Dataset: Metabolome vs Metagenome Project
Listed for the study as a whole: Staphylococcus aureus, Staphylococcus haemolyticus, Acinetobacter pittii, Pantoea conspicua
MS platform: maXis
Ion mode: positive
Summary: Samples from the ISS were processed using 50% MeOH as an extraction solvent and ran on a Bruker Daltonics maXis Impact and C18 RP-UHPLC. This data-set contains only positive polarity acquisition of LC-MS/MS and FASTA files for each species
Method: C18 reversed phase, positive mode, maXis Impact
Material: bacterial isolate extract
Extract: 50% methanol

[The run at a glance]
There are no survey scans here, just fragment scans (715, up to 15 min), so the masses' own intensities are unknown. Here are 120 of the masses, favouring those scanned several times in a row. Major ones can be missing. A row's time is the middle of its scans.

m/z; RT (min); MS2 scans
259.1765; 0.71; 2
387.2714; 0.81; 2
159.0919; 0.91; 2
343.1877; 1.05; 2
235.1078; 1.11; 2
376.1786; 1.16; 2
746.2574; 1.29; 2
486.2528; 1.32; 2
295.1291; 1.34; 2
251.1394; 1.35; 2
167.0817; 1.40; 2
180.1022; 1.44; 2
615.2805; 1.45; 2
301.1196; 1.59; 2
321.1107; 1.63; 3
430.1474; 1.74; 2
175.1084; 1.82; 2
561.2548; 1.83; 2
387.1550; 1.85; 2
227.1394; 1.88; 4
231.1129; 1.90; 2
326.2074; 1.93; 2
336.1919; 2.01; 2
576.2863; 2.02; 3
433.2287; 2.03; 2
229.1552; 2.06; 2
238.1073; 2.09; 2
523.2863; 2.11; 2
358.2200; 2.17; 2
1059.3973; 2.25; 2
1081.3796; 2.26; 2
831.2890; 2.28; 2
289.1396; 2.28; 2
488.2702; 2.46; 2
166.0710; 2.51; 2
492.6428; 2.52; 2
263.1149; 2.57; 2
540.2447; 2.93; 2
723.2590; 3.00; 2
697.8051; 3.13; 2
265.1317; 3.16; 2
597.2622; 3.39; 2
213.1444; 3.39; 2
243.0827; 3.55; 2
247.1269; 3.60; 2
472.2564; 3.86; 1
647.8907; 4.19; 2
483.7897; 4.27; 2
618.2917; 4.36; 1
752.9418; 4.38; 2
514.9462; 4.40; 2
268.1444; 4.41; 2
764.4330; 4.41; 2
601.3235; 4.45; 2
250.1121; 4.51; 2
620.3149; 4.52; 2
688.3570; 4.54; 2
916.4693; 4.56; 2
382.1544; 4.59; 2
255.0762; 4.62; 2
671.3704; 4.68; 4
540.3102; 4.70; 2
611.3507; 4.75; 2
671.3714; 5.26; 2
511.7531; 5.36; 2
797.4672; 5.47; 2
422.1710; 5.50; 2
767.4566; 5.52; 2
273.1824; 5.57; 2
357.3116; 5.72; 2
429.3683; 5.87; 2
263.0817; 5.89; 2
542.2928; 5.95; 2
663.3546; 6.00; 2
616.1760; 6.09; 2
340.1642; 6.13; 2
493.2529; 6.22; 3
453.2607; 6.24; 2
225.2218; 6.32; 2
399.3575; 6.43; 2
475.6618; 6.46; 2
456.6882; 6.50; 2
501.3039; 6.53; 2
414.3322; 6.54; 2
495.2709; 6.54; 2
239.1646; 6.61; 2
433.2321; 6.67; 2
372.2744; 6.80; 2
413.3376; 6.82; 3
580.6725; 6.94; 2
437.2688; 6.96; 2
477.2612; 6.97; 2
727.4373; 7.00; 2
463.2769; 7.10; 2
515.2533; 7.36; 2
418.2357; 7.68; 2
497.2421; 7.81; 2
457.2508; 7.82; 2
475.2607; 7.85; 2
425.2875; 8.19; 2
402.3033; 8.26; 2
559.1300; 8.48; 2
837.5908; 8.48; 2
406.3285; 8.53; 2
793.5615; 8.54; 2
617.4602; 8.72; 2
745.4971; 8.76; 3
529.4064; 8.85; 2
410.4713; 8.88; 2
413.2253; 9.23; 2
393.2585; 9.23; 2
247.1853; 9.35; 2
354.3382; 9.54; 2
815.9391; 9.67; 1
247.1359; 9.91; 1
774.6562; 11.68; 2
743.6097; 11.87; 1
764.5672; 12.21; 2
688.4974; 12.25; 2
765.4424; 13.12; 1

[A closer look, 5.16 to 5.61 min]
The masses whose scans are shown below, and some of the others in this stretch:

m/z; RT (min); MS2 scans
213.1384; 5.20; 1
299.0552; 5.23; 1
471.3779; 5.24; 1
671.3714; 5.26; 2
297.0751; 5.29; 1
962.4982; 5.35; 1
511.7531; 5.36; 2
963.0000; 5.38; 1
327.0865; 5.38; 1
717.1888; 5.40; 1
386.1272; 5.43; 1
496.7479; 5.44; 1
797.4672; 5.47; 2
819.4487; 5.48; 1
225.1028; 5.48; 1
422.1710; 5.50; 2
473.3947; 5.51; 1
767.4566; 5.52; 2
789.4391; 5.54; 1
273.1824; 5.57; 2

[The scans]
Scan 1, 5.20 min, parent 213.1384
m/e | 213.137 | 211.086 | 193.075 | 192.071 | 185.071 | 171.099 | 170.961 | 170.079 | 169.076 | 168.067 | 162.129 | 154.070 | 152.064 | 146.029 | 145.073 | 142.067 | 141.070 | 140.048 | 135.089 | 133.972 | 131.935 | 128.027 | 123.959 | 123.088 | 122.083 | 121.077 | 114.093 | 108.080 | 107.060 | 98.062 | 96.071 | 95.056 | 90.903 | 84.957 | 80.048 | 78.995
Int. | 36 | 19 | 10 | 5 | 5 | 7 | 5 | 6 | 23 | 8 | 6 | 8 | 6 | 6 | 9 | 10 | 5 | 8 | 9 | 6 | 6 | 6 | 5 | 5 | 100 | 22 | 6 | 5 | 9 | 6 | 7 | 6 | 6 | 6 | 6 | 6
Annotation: Ion formula C14H17N2+; adduct and structure open.
Assigned peaks: m/z 213.137 C14H17N2+ (precursor); m/z 169.076 C11H9N2+ (C3H8 lost); m/z 141.070 C11H9+ (C3H8N2 lost); m/z 122.083 C7H10N2+•; m/z 108.080 C7H10N+; m/z 107.060 C6H7N2+

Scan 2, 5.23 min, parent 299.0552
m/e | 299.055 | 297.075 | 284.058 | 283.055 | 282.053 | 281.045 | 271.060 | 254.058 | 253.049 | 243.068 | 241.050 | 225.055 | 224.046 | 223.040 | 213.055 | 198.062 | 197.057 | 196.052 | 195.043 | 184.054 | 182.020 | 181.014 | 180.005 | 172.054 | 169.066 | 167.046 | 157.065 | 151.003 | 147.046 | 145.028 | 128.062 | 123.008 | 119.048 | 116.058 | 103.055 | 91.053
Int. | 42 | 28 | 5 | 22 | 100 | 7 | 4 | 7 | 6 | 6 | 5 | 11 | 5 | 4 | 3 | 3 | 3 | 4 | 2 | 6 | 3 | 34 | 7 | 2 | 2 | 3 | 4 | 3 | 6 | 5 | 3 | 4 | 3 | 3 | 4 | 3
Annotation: Likely formula C16H10O6 ([M+H]+, ion C16H11O6+).
Possible structures for C16H10O6 [M+H]+ (probability): Irisone B, O=c1c(-c2ccccc2O)coc2cc3c(c(O)c12)OCO3 (0.36); none of these (0.64)
Assigned peaks: m/z 299.055 C16H11O6+ (precursor); m/z 282.053 C16H10O5+•; m/z 281.045 C16H9O5+ (H2O lost); m/z 271.060 C15H11O5+ (CO lost); m/z 253.049 C15H9O4+ (CH2O2 lost); m/z 241.050 C14H9O4+ (C2H2O2 lost); m/z 225.055 C14H9O3+ (C2H2O3 lost); m/z 181.014 C8H5O5+; m/z 145.028 C9H5O2+

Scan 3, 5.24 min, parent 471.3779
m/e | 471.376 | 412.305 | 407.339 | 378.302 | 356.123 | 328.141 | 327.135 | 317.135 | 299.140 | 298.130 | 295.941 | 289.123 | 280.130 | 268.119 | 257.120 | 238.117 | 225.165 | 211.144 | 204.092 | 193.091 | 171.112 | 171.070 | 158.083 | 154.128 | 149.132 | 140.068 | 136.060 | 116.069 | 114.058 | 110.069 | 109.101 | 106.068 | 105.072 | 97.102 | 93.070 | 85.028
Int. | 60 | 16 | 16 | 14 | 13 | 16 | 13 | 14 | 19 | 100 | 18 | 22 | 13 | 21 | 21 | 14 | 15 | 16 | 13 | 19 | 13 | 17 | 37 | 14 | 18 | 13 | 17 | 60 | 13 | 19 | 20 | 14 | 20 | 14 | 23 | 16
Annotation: Precursor loses C3H9N to 412.305. By mass alone: 149.132 C11H17+, 109.101 C8H13+, 93.070 C7H9+, 85.028 C4H5O2+. No formula scored well. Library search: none.

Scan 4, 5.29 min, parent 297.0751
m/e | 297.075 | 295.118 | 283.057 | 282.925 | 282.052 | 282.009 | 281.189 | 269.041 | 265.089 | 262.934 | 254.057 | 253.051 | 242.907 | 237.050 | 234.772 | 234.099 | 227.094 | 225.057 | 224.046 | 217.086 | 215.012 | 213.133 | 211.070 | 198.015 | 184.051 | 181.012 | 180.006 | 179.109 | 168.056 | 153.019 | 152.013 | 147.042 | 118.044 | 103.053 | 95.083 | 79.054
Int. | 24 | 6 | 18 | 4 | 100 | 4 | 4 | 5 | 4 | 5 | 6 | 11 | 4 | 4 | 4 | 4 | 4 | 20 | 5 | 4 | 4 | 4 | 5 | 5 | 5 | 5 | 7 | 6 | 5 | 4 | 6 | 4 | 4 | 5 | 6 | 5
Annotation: Ion formula C17H13O5+; adduct and structure open.
Possible structures for C17H14O6 [M+H-H2O]+ (probability): Ermanin, COc1ccc(-c2oc3cc(O)cc(O)c3c(=O)c2OC)cc1 (0.26); Jaranol, COc1cc(O)c2c(=O)c(OC)c(-c3ccc(O)cc3)oc2c1 (0.06); none of these (0.68)
Assigned peaks: m/z 297.075 C17H13O5+ (precursor); m/z 282.052 C16H10O5+•; m/z 181.012 C8H5O5+; m/z 153.019 C7H5O4+; m/z 79.054 C6H7+

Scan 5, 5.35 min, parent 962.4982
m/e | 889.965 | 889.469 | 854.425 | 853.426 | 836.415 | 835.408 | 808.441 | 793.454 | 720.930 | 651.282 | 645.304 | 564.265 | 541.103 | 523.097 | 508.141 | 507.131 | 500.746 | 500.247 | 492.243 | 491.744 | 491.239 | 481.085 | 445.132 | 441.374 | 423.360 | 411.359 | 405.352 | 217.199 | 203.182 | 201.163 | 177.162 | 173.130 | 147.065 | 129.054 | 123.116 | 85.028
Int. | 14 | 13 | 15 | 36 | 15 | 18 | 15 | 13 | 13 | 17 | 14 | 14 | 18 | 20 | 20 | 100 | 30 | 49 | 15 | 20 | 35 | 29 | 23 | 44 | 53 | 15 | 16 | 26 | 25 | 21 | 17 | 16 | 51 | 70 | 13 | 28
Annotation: Tentative composition C46H76NO20+.
Assigned peaks: m/z 889.469 C43H71NO18+•; m/z 854.425 C43H66O17+•; m/z 853.426 C43H65O17+; m/z 836.415 C43H64O16+•; m/z 835.408 C43H63O16+; m/z 808.441 C39H68O17+•; m/z 793.454 C39H69O16+; m/z 651.282 C29H47O16+; m/z 564.265 C25H42NO13+; m/z 541.103 C19H25O18+; m/z 508.141 C30H22NO7+; m/z 500.247 C24H38NO10+; m/z 491.239 C37H31O+; m/z 445.132 C19H25O12+; m/z 441.374 C30H49O2+; m/z 423.360 C30H47O+; m/z 405.352 C30H45+; m/z 201.163 C15H21+; m/z 147.065 C6H11O4+; m/z 129.054 C6H9O3+; m/z 123.116 C9H15+; m/z 85.028 C4H5O2+

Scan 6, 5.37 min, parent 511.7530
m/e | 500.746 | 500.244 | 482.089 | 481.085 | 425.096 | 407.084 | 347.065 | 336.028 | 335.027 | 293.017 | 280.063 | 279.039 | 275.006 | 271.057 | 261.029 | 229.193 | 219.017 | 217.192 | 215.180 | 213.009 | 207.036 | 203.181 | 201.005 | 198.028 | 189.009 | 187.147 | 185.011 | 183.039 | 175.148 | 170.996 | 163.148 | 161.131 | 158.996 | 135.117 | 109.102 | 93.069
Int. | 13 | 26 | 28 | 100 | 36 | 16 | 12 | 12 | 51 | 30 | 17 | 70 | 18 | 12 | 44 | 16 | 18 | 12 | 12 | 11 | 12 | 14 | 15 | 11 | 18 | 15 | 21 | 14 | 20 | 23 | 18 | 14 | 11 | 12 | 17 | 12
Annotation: By mass alone: 163.148 C12H19+, 135.117 C10H15+, 109.102 C8H13+, 93.069 C7H9+. No formula scored well. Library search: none.

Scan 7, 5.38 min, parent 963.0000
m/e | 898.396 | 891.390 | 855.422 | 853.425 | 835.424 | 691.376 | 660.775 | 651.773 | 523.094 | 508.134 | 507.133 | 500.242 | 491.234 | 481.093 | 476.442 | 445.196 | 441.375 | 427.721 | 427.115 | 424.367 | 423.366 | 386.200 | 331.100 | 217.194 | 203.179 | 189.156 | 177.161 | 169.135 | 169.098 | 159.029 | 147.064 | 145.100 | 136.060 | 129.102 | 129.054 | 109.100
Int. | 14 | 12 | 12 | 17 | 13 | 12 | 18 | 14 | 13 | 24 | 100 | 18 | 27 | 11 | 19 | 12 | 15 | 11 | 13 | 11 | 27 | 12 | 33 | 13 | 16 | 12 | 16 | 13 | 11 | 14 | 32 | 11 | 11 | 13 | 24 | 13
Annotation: By mass alone: 145.100 C11H13+, 129.102 C6H13N2O+. No formula scored well. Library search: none.

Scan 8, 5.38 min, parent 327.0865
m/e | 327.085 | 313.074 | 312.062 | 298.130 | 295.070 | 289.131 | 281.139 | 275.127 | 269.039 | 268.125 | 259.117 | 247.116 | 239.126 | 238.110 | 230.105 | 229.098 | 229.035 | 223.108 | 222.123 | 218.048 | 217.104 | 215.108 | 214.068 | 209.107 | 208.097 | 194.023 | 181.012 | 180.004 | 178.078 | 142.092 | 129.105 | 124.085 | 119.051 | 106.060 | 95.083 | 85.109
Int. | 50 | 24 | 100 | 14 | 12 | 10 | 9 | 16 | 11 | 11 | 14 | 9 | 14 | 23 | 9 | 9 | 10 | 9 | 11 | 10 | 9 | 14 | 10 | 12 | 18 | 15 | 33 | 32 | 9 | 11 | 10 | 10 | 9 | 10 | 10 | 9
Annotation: Tentative composition C18H15O6+.

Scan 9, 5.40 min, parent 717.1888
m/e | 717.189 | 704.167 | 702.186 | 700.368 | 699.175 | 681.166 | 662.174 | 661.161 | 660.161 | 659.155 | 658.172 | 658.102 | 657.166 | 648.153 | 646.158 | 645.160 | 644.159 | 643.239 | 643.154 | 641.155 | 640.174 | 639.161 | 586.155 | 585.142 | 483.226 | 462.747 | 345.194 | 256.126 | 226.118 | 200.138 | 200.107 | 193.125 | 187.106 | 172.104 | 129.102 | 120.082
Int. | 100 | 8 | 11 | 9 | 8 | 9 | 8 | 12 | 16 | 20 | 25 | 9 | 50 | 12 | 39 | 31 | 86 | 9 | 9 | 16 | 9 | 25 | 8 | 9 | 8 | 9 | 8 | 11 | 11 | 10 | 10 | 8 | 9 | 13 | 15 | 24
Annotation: Precursor loses 2 H2O to 681.166, C2H4O2 to 657.166. By mass alone: 129.102 C6H13N2O+. Candidate ion formulas, none certain: C29H32F3N4O14+ 0.14. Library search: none.

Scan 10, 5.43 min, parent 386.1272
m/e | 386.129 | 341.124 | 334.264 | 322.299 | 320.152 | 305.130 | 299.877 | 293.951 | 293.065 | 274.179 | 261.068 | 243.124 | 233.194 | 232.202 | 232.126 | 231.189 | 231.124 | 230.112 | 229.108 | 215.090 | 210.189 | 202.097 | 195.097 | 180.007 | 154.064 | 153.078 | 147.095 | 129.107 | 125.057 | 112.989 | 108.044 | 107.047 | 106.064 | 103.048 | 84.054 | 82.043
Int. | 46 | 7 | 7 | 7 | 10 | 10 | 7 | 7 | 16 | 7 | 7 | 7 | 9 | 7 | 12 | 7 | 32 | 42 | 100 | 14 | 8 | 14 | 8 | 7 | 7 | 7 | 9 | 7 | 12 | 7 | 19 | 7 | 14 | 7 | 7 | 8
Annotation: Likely formula C18H19N5O3S ([M+H]+, ion C18H20N5O3S+).
Assigned peaks: m/z 386.129 C18H20N5O3S+ (precursor); m/z 320.152 C18H18N5O+ (H2O2S lost); m/z 293.065 C15H9N4O3+; m/z 261.068 C13H13N2O2S+; m/z 243.124 C13H15N4O+; m/z 231.124 C12H15N4O+; m/z 229.108 C12H13N4O+; m/z 215.090 C14H15S+; m/z 202.097 C11H12N3O+; m/z 154.064 C3H12N3O2S+; m/z 125.057 C5H7N3O+•; m/z 108.044 C6H6NO+; m/z 106.064 C7H8N+

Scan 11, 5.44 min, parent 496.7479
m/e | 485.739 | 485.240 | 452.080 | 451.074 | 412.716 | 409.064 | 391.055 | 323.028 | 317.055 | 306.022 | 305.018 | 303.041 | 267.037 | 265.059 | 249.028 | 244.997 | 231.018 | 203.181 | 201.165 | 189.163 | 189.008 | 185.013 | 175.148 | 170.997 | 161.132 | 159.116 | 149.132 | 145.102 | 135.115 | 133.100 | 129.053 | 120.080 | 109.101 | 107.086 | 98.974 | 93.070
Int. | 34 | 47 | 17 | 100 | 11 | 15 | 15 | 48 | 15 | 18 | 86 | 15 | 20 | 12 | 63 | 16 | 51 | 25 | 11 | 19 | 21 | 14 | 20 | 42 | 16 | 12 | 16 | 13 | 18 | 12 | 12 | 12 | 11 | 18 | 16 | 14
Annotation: By mass alone: 161.132 C12H17+, 159.116 C12H15+, 149.132 C11H17+, 133.100 C10H13+, 120.080 C8H10N+, 109.101 C8H13+, 107.086 C8H11+, 93.070 C7H9+. No formula scored well. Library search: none.

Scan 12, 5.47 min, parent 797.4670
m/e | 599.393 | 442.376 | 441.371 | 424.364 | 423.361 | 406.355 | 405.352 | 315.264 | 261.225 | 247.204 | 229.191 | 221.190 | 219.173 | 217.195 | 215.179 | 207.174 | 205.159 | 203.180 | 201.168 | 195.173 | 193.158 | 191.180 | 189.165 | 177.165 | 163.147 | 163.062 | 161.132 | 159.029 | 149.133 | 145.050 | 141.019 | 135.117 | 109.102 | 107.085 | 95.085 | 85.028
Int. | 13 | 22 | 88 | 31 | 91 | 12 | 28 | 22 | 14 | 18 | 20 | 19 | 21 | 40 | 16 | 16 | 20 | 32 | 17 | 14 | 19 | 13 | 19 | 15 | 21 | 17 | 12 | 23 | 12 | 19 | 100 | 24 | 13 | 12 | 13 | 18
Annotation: By mass alone: 163.147 C12H19+, 161.132 C12H17+, 149.133 C11H17+, 141.019 C6H5O4+, 135.117 C10H15+, 109.102 C8H13+, 107.085 C8H11+, 95.085 C7H11+, 85.028 C4H5O2+. No formula scored well. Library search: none. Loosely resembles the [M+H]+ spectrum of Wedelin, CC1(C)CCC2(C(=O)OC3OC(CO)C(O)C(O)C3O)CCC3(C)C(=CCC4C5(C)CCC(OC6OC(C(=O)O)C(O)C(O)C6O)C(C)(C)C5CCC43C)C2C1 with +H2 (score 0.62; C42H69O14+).

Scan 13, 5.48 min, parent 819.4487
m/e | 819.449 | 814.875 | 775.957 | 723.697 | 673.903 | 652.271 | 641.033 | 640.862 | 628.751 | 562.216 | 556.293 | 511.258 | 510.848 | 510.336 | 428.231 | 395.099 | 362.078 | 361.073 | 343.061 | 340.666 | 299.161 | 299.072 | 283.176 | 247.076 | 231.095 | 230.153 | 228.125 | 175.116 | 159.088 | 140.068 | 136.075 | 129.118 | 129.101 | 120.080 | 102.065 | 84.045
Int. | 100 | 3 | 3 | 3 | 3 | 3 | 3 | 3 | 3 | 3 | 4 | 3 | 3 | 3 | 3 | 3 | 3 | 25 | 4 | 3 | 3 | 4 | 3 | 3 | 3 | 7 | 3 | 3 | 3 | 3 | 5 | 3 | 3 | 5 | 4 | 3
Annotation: By mass alone: 120.080 C8H10N+, 102.065 C3H8N3O+, 84.045 C4H6NO+. Commonly read as 120.080 (phenylalanine immonium), though other structures fit. No formula scored well. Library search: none.

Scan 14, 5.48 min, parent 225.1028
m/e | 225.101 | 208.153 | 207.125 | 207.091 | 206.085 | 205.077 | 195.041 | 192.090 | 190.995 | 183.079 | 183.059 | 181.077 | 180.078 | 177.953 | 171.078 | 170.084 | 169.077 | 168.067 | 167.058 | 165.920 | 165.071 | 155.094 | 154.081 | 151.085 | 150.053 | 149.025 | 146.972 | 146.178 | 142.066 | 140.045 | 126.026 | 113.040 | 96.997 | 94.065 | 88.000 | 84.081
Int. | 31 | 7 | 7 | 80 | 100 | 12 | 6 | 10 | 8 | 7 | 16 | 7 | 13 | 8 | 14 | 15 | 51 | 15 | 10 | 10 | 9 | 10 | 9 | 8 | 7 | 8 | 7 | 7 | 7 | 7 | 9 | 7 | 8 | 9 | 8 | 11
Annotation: Tentative composition C14H13N2O+.
Assigned peaks: m/z 225.101 C14H13N2O+ (precursor); m/z 207.091 C14H11N2+ (H2O lost); m/z 206.085 C14H10N2+•; m/z 170.084 C11H10N2+•; m/z 169.077 C11H9N2+ (C3H4O lost); m/z 168.067 C11H8N2+•; m/z 142.066 C10H8N+ (C4H5NO lost); m/z 94.065 C6H8N+

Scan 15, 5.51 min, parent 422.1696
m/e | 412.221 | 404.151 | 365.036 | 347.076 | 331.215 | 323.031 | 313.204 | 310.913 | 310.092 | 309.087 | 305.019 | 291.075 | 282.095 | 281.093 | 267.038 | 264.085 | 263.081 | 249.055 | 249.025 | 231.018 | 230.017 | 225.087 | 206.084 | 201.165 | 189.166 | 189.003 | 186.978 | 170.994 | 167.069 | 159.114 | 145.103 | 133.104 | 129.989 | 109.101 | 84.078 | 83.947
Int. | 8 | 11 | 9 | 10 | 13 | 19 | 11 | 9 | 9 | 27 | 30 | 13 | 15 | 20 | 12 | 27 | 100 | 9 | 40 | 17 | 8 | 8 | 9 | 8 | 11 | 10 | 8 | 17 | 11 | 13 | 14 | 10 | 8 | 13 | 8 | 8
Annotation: Tentative composition C23H24N3O5+. A better scan would help confirm this.

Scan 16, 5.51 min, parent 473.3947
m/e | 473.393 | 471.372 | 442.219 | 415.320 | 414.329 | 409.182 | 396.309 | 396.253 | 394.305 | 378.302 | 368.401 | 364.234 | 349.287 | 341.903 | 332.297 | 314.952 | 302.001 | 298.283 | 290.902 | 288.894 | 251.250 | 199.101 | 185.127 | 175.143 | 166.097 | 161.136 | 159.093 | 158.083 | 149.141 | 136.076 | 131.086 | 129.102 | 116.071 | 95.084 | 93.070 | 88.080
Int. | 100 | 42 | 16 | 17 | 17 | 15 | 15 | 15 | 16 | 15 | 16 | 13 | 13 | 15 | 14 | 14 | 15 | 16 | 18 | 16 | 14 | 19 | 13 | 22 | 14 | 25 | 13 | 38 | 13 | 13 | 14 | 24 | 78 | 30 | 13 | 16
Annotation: By mass alone: 166.097 C8H12N3O+, 136.076 C8H10NO+, 131.086 C10H11+, 116.071 C5H10NO2+, 93.070 C7H9+. Commonly read as 136.076 (tyrosine immonium), though other structures fit. No formula scored well. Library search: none.

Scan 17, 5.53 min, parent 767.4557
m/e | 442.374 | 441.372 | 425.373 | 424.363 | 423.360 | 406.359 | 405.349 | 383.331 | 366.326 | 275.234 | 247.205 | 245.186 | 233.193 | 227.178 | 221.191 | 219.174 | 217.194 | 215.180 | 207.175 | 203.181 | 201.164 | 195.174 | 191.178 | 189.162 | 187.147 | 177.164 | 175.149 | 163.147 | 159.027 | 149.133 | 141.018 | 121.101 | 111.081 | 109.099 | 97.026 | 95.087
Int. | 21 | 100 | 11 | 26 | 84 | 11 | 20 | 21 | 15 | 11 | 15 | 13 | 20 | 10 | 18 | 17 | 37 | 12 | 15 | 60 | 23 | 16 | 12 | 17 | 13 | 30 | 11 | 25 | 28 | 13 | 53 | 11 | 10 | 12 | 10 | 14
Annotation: [M+H]+ of C41H66O13; probably Soyasaponin IV, CC1(C)CC(O)C2(C)CCC3(C)C(=CCC4C5(C)CCC(OC6OC(C(=O)O)C(O)C(O)C6OC6OCC(O)C(O)C6O)C(C)(CO)C5CCC43C)C2C1 or a near isomer.
Possible structures for C41H66O13 [M+H]+ (probability): Soyasaponin IV, CC1(C)CC(O)C2(C)CCC3(C)C(=CCC4C5(C)CCC(OC6OC(C(=O)O)C(O)C(O)C6OC6OCC(O)C(O)C6O)C(C)(CO)C5CCC43C)C2C1 (0.30); CC1(C)CC(O)C2(C)CCC3(C)C(=CCC4C5(C)CCC(OC6OC(C(=O)O)C(O)C(O)C6OC6OC(CO)C(O)C6O)C(C)(CO)C5CCC43C)C2C1 (0.05); none of these (0.65)
Assigned peaks: m/z 441.372 C30H49O2+; m/z 423.360 C30H47O+; m/z 406.359 C30H46+•; m/z 405.349 C30H45+; m/z 383.331 C27H43O+; m/z 366.326 C27H42+•; m/z 247.205 C17H27O+; m/z 227.178 C17H23+; m/z 221.191 C15H25O+; m/z 219.174 C15H23O+; m/z 217.194 C16H25+; m/z 215.180 C16H23+; m/z 207.175 C14H23O+; m/z 201.164 C15H21+; m/z 195.174 C13H23O+; m/z 191.178 C14H23+; m/z 187.147 C14H19+; m/z 177.164 C13H21+; m/z 163.147 C12H19+; m/z 149.133 C11H17+; m/z 141.018 C6H5O4+; m/z 121.101 C9H13+; m/z 111.081 C7H11O+

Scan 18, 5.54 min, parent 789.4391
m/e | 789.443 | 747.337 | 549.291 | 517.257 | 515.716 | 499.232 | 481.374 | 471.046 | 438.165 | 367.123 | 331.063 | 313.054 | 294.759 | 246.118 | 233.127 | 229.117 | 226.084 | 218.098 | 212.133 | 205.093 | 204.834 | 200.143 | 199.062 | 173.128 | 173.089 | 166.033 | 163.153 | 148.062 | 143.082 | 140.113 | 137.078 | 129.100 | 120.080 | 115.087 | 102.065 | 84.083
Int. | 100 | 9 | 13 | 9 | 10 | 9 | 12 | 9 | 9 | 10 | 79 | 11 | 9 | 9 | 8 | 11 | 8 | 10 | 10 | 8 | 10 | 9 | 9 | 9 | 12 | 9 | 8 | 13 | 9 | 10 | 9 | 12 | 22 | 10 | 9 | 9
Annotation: Elutes with scan 17, and the two masses fit one molecule, C41H66O13, as [M+H]+ there and [M+Na]+ here. From this scan alone: By mass alone: 115.087 C5H11N2O+, 102.065 C3H8N3O+. No formula scored well. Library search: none.

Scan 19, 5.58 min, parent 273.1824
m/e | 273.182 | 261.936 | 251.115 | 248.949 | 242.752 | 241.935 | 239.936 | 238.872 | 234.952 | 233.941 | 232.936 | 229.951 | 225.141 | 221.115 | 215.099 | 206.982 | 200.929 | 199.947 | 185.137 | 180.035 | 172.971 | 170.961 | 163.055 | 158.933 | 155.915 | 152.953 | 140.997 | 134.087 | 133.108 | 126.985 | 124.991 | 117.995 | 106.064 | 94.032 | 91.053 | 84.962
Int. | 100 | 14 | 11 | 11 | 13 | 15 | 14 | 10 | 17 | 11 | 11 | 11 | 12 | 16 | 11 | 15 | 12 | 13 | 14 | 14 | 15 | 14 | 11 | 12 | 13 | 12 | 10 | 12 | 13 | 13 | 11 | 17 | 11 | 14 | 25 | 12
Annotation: Ion formula C16H26NaO2+; adduct and structure open. Another ion of the same compound would help confirm this. Some main peaks are unassigned, so the spectrum may be mixed.

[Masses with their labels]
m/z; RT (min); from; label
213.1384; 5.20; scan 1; C14H17N2+
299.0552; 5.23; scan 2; probably C16H10O6 [M+H]+
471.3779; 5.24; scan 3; unknown
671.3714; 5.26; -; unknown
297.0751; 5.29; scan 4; C17H13O5+
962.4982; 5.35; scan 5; tentatively C46H76NO20+
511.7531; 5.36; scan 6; unknown
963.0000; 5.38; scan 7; unknown
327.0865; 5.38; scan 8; tentatively C18H15O6+
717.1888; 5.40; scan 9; unknown
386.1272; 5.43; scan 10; probably C18H19N5O3S [M+H]+
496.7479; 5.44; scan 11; unknown
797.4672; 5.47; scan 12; unknown
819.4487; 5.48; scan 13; unknown
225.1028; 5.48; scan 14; tentatively C14H13N2O+
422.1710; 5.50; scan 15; tentatively C23H24N3O5+
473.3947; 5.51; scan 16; unknown
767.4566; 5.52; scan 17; likely Soyasaponin IV or an isomer, C41H66O13 [M+H]+
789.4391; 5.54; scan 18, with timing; probably [M+Na]+ of the molecule that gives 767.4566 (likely Soyasaponin IV or an isomer)
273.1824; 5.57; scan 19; probably C16H26NaO2+ (the spectrum may be mixed)

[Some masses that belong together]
- At 5.52 min, 2 masses probably come from one molecule, likely Soyasaponin IV or an isomer (C41H66O13): 767.4566 [M+H]+ and 789.4391 [M+Na]+.